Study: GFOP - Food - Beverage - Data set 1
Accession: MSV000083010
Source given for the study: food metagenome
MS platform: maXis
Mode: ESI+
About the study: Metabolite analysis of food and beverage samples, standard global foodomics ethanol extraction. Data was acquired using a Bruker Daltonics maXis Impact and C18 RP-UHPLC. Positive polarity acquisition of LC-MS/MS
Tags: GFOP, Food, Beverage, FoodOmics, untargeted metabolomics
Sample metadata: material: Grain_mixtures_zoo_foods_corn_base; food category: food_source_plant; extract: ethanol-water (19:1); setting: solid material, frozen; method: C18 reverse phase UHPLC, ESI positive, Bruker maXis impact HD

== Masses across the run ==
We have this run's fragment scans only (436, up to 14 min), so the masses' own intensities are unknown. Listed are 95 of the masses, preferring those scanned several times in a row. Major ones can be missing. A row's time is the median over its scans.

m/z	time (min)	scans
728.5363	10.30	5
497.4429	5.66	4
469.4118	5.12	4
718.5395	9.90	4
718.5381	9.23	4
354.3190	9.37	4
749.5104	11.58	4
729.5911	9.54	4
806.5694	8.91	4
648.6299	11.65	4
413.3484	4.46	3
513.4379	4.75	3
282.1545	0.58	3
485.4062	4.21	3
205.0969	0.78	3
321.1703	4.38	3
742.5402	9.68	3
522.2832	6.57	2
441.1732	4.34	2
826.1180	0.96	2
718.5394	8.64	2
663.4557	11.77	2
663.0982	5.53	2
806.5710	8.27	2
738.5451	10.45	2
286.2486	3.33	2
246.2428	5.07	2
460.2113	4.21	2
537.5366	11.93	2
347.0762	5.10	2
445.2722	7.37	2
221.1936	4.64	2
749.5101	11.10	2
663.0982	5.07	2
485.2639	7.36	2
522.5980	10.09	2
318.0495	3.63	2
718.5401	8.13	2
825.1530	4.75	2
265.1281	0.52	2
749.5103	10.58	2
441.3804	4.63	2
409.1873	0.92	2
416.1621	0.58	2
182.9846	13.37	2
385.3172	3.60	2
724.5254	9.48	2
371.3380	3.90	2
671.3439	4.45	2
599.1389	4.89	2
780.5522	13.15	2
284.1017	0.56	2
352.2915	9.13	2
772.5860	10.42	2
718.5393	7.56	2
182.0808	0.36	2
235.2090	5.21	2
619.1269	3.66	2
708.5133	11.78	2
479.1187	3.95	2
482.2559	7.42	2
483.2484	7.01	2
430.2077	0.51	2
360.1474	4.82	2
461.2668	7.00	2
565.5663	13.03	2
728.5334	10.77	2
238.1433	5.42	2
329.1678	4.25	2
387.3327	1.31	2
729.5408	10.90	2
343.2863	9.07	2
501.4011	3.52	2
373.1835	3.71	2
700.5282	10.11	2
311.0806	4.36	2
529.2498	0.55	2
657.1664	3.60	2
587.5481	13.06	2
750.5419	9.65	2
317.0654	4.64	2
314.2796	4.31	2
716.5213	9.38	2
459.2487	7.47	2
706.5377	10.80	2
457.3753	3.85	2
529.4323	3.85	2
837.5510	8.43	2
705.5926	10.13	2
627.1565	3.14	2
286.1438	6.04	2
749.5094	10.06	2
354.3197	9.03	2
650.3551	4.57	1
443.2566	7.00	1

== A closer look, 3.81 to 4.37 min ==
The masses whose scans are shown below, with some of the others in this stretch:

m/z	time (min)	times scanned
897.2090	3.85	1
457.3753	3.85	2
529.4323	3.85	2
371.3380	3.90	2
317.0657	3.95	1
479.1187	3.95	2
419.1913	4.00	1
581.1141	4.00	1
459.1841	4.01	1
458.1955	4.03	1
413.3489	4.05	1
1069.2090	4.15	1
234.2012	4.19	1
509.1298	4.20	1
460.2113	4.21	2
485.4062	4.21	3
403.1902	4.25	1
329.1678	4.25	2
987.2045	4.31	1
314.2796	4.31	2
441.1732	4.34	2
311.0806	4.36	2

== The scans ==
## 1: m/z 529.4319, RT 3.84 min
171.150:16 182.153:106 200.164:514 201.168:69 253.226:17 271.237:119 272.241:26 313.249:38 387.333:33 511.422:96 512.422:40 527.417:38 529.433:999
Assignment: Precursor loses H2O to 511.422. Tentative formulas, best first: C28H57N4O5+ 0.79. The first would be C28H56N4O5 as [M+H]+. If C28H57N4O5+: assigned ions: 511.422 C28H55N4O4+, 313.249 C17H33N2O3+, 271.237 C15H31N2O2+, 200.164 C11H22NO2+, 182.153 C11H20NO+. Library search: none.

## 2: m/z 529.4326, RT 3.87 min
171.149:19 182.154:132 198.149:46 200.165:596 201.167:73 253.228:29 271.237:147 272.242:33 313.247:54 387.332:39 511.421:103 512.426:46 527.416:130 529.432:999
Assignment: Precursor loses H2O to 511.421. Tentative formulas, best first: C28H57N4O5+ 0.69. The first would be C28H56N4O5 as [M+H]+. If C28H57N4O5+: fragment formulas: 511.421 C28H55N4O4+, 387.332 C20H43N4O3+, 313.247 C17H33N2O3+, 271.237 C15H31N2O2+, 200.165 C11H22NO2+, 198.149 C11H20NO2+, 182.154 C11H20NO+. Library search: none.

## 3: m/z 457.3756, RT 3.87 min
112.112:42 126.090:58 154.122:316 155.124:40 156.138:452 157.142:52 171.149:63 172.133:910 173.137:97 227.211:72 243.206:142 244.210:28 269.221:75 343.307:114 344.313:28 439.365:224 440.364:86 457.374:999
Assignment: Likely formula C24H48N4O4 ([M+H]+, ion C24H49N4O4+). Estimated probability 0.93. Likely class: Fatty Acyls.
Annotated peaks: m/z 112.112 C7H14N+; m/z 154.122 C9H16NO+; m/z 156.138 C9H18NO+; m/z 171.149 C9H19N2O+; m/z 172.133 C9H18NO2+; m/z 227.211 C13H27N2O+; m/z 243.206 C13H27N2O2+; m/z 269.221 C15H29N2O2+; m/z 343.307 C18H39N4O2+; m/z 439.365 C24H47N4O3+; m/z 457.374 C24H49N4O4+ (precursor)

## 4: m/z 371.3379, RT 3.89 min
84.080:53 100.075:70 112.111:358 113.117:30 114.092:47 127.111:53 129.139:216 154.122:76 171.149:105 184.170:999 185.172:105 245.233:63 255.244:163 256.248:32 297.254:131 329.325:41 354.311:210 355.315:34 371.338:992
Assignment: Likely formula C20H42N4O2 ([M+H]+, ion C20H43N4O2+). Estimated probability 0.98.
Annotated peaks: m/z 84.080 C5H10N+; m/z 100.075 C5H10NO+; m/z 112.111 C7H14N+; m/z 114.092 C6H12NO+; m/z 127.111 C8H15O+; m/z 129.139 C7H17N2+; m/z 154.122 C9H16NO+; m/z 171.149 C9H19N2O+; m/z 184.170 C11H22NO+; m/z 245.233 C12H29N4O+; m/z 297.254 C17H33N2O2+; m/z 354.311 C20H40N3O2+; m/z 371.338 C20H43N4O2+ (precursor)
Structure candidates for C20H42N4O2 [M+H]+, most likely first: 12% CCCCCCCC(=O)NCCCNCCCCNCCCNC(C)=O (in silico); 88% none of these

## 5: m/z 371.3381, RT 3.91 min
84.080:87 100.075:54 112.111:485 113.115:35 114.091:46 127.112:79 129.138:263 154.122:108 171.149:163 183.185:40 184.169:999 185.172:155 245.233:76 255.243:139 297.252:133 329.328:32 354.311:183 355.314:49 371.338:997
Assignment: Likely formula C20H42N4O2 ([M+H]+, ion C20H43N4O2+). Estimated probability 0.98.
Annotated peaks: m/z 84.080 C5H10N+; m/z 100.075 C5H10NO+; m/z 112.111 C7H14N+; m/z 114.091 C6H12NO+; m/z 127.112 C8H15O+; m/z 129.138 C7H17N2+; m/z 154.122 C9H16NO+; m/z 171.149 C9H19N2O+; m/z 184.169 C11H22NO+; m/z 245.233 C12H29N4O+; m/z 255.243 C15H31N2O+; m/z 297.252 C17H33N2O2+; m/z 354.311 C20H40N3O2+; m/z 371.338 C20H43N4O2+ (precursor)
Structure candidates for C20H42N4O2 [M+H]+, most likely first: 12% CCCCCCCC(=O)NCCCNCCCCNCCCNC(C)=O (in silico); 88% none of these

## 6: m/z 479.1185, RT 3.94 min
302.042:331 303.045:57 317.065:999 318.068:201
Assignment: Ion formula C22H23O12+; adduct and structure open. Estimated probability 1.00. Likely class: Flavonoids.
Annotated peaks: m/z 302.042 C15H10O7+•; m/z 317.065 C16H13O7+

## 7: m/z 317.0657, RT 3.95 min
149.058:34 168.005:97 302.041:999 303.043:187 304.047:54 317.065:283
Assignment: Ion formula C16H13O7+; adduct and structure open. Estimated probability 1.00. Likely class: Flavonoids. Possibly formed in the source.
Annotated peaks: m/z 302.041 C15H10O7+•; m/z 317.065 C16H13O7+ (precursor)

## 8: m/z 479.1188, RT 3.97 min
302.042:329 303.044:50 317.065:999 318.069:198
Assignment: Ion formula C22H23O12+; adduct and structure open. Estimated probability 1.00. Likely class: Flavonoids.
Annotated peaks: m/z 302.042 C15H10O7+•; m/z 317.065 C16H13O7+

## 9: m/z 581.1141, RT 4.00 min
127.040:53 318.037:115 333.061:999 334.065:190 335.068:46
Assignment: Likely formula C25H24O16 ([M+H]+, ion C25H25O16+). Estimated probability 0.95. Likely class: Flavonoids.
Annotated peaks: m/z 127.040 C6H7O3+; m/z 318.037 C15H10O8+•; m/z 333.061 C16H13O8+

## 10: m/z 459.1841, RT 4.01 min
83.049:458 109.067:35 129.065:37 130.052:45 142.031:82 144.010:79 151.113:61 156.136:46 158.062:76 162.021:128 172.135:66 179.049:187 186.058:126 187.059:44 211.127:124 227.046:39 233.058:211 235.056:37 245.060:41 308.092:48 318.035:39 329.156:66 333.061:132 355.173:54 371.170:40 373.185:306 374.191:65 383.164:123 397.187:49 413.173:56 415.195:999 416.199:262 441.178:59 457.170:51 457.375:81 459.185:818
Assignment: Precursor loses CO2 to 415.195, C3H2O3 to 373.185. Fragments with one fitting formula: 83.049 C5H7O+. No formula scored well. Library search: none.

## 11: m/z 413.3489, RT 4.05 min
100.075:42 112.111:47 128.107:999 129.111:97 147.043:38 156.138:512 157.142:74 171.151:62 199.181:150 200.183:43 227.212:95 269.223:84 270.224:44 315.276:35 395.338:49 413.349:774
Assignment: Likely formula C22H44N4O3 ([M+H]+, ion C22H45N4O3+). Estimated probability 0.99. Likely class: Fatty Acyls.
Annotated peaks: m/z 100.075 C5H10NO+; m/z 128.107 C7H14NO+; m/z 156.138 C9H18NO+; m/z 227.212 C13H27N2O+; m/z 269.223 C15H29N2O2+; m/z 395.338 C22H43N4O2+; m/z 413.349 C22H45N4O3+ (precursor)

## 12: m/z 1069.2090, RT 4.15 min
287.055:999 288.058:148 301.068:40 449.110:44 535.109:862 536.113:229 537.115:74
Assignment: Ion formula C48H45O28+; adduct and structure open.

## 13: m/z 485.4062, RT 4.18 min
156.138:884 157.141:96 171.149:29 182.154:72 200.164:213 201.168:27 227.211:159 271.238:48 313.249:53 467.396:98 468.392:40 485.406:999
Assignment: Likely formula C26H52N4O4 ([M+H]+, ion C26H53N4O4+). Estimated probability 0.94. Likely class: Fatty Acyls.
Annotated peaks: m/z 156.138 C9H18NO+; m/z 182.154 C11H20NO+; m/z 200.164 C11H22NO2+; m/z 227.211 C13H27N2O+; m/z 271.238 C15H31N2O2+; m/z 313.249 C17H33N2O3+; m/z 467.396 C26H51N4O3+; m/z 485.406 C26H53N4O4+ (precursor)

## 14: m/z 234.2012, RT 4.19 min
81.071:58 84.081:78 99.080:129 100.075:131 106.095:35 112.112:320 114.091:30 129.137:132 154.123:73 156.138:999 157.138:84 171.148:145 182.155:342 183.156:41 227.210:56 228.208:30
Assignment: No formula scored well. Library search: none.

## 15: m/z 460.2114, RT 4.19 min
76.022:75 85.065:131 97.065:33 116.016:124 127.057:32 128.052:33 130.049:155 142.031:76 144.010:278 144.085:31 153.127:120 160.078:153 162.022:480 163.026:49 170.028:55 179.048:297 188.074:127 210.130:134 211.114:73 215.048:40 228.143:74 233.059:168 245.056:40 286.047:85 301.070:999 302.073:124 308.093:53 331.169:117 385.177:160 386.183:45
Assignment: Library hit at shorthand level: *NC(CCC(=O)NC(CS)C(=O)NCC(=O)O)C(=O)O with * = one 10:1 acyl chain | C20H33N3O7S | [M+H]+. The chain is known only by its carbons and double bonds.
Annotated peaks: m/z 76.022 C2H6NS+; m/z 85.065 C5H9O+; m/z 97.065 C6H9O+; m/z 116.016 C4H6NOS+; m/z 127.057 C7H11S+; m/z 130.049 C5H8NO3+; m/z 142.031 C6H8NOS+; m/z 153.127 C10H17O+; m/z 160.078 C7H14NOS+; m/z 162.022 C5H8NO3S+; m/z 188.074 C8H14NO2S+; m/z 210.130 C12H20NS+; m/z 211.114 C12H19OS+; m/z 286.047 C10H12N3O5S+; m/z 331.169 C15H27N2O4S+; m/z 385.177 C18H29N2O5S+

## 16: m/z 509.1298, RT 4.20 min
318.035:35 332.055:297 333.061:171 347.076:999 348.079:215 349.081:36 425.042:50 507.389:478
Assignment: Ion formula probably C23H25O13+. This scan alone may not settle the call. Estimated probability 0.72.
Annotated peaks: m/z 333.061 C16H13O8+; m/z 347.076 C17H15O8+

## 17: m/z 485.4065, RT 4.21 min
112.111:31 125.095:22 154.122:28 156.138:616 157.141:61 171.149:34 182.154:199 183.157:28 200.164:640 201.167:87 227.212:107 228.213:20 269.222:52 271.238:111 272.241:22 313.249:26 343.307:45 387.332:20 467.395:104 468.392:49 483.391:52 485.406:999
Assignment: Likely formula C26H52N4O4 ([M+H]+, ion C26H53N4O4+). Estimated probability 0.93. Likely class: Fatty Acyls.
Annotated peaks: m/z 112.111 C7H14N+; m/z 154.122 C9H16NO+; m/z 156.138 C9H18NO+; m/z 171.149 C9H19N2O+; m/z 182.154 C11H20NO+; m/z 200.164 C11H22NO2+; m/z 227.212 C13H27N2O+; m/z 269.222 C15H29N2O2+; m/z 271.238 C15H31N2O2+; m/z 313.249 C17H33N2O3+; m/z 343.307 C18H39N4O2+; m/z 467.395 C26H51N4O3+; m/z 485.406 C26H53N4O4+ (precursor)

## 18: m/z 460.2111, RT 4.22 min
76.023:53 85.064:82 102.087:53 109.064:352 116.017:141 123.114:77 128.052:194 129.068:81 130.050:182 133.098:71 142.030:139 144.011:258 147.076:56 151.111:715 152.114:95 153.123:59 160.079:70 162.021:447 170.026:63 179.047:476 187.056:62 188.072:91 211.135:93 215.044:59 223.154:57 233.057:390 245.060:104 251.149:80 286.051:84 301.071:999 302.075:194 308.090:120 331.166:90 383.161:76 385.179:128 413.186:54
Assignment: Tentative: *NC(CCC(=O)NC(CS)C(=O)NCC(=O)O)C(=O)O with * = one 10:1 acyl chain (C20H33N3O7S, [M+H]+).
Annotated peaks: m/z 116.017 C4H6NOS+; m/z 130.050 C5H8NO3+; m/z 144.011 C5H6NO2S+; m/z 160.079 C7H14NOS+; m/z 162.021 C5H8NO3S+; m/z 170.026 C7H8NO2S+; m/z 187.056 C3H11N2O7+; m/z 215.044 C11H7N2O3+; m/z 245.060 C17H9O2+; m/z 301.071 C11H15N3O5S+•; m/z 308.090 C10H18N3O6S+; m/z 331.166 C18H23N2O4+; m/z 385.179 C18H29N2O5S+

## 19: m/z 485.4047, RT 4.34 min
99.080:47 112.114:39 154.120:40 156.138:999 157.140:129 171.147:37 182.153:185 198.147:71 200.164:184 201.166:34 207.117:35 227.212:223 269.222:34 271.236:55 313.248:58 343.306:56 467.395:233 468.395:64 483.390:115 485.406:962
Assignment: Likely formula C26H52N4O4 ([M+H]+, ion C26H53N4O4+). Estimated probability 0.94. Likely class: Fatty Acyls.
Annotated peaks: m/z 99.080 C6H11O+; m/z 156.138 C9H18NO+; m/z 182.153 C11H20NO+; m/z 200.164 C11H22NO2+; m/z 227.212 C13H27N2O+; m/z 271.236 C15H31N2O2+; m/z 313.248 C17H33N2O3+; m/z 343.306 C18H39N4O2+; m/z 467.395 C26H51N4O3+; m/z 485.406 C26H53N4O4+ (precursor)

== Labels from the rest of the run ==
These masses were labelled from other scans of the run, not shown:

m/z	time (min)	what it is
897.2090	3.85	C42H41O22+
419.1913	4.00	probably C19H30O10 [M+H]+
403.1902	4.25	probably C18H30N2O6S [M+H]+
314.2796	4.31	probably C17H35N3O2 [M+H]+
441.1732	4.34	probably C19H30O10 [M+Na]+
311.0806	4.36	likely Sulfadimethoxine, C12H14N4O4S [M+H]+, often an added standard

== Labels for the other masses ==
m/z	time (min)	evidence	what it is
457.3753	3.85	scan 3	probably C24H48N4O4 [M+H]+
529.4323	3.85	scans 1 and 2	no label
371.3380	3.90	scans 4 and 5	probably C20H42N4O2 [M+H]+
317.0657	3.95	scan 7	C16H13O7+
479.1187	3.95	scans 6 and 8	C22H23O12+
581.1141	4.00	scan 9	probably C25H24O16 [M+H]+
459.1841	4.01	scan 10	no label
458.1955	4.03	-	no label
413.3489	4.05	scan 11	probably C22H44N4O3 [M+H]+
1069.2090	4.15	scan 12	probably C48H45O28+
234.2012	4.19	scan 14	no label
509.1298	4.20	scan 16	tentatively C23H25O13+
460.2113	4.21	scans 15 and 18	probably C20H33N3O7S [M+H]+
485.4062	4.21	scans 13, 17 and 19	probably C26H52N4O4 [M+H]+
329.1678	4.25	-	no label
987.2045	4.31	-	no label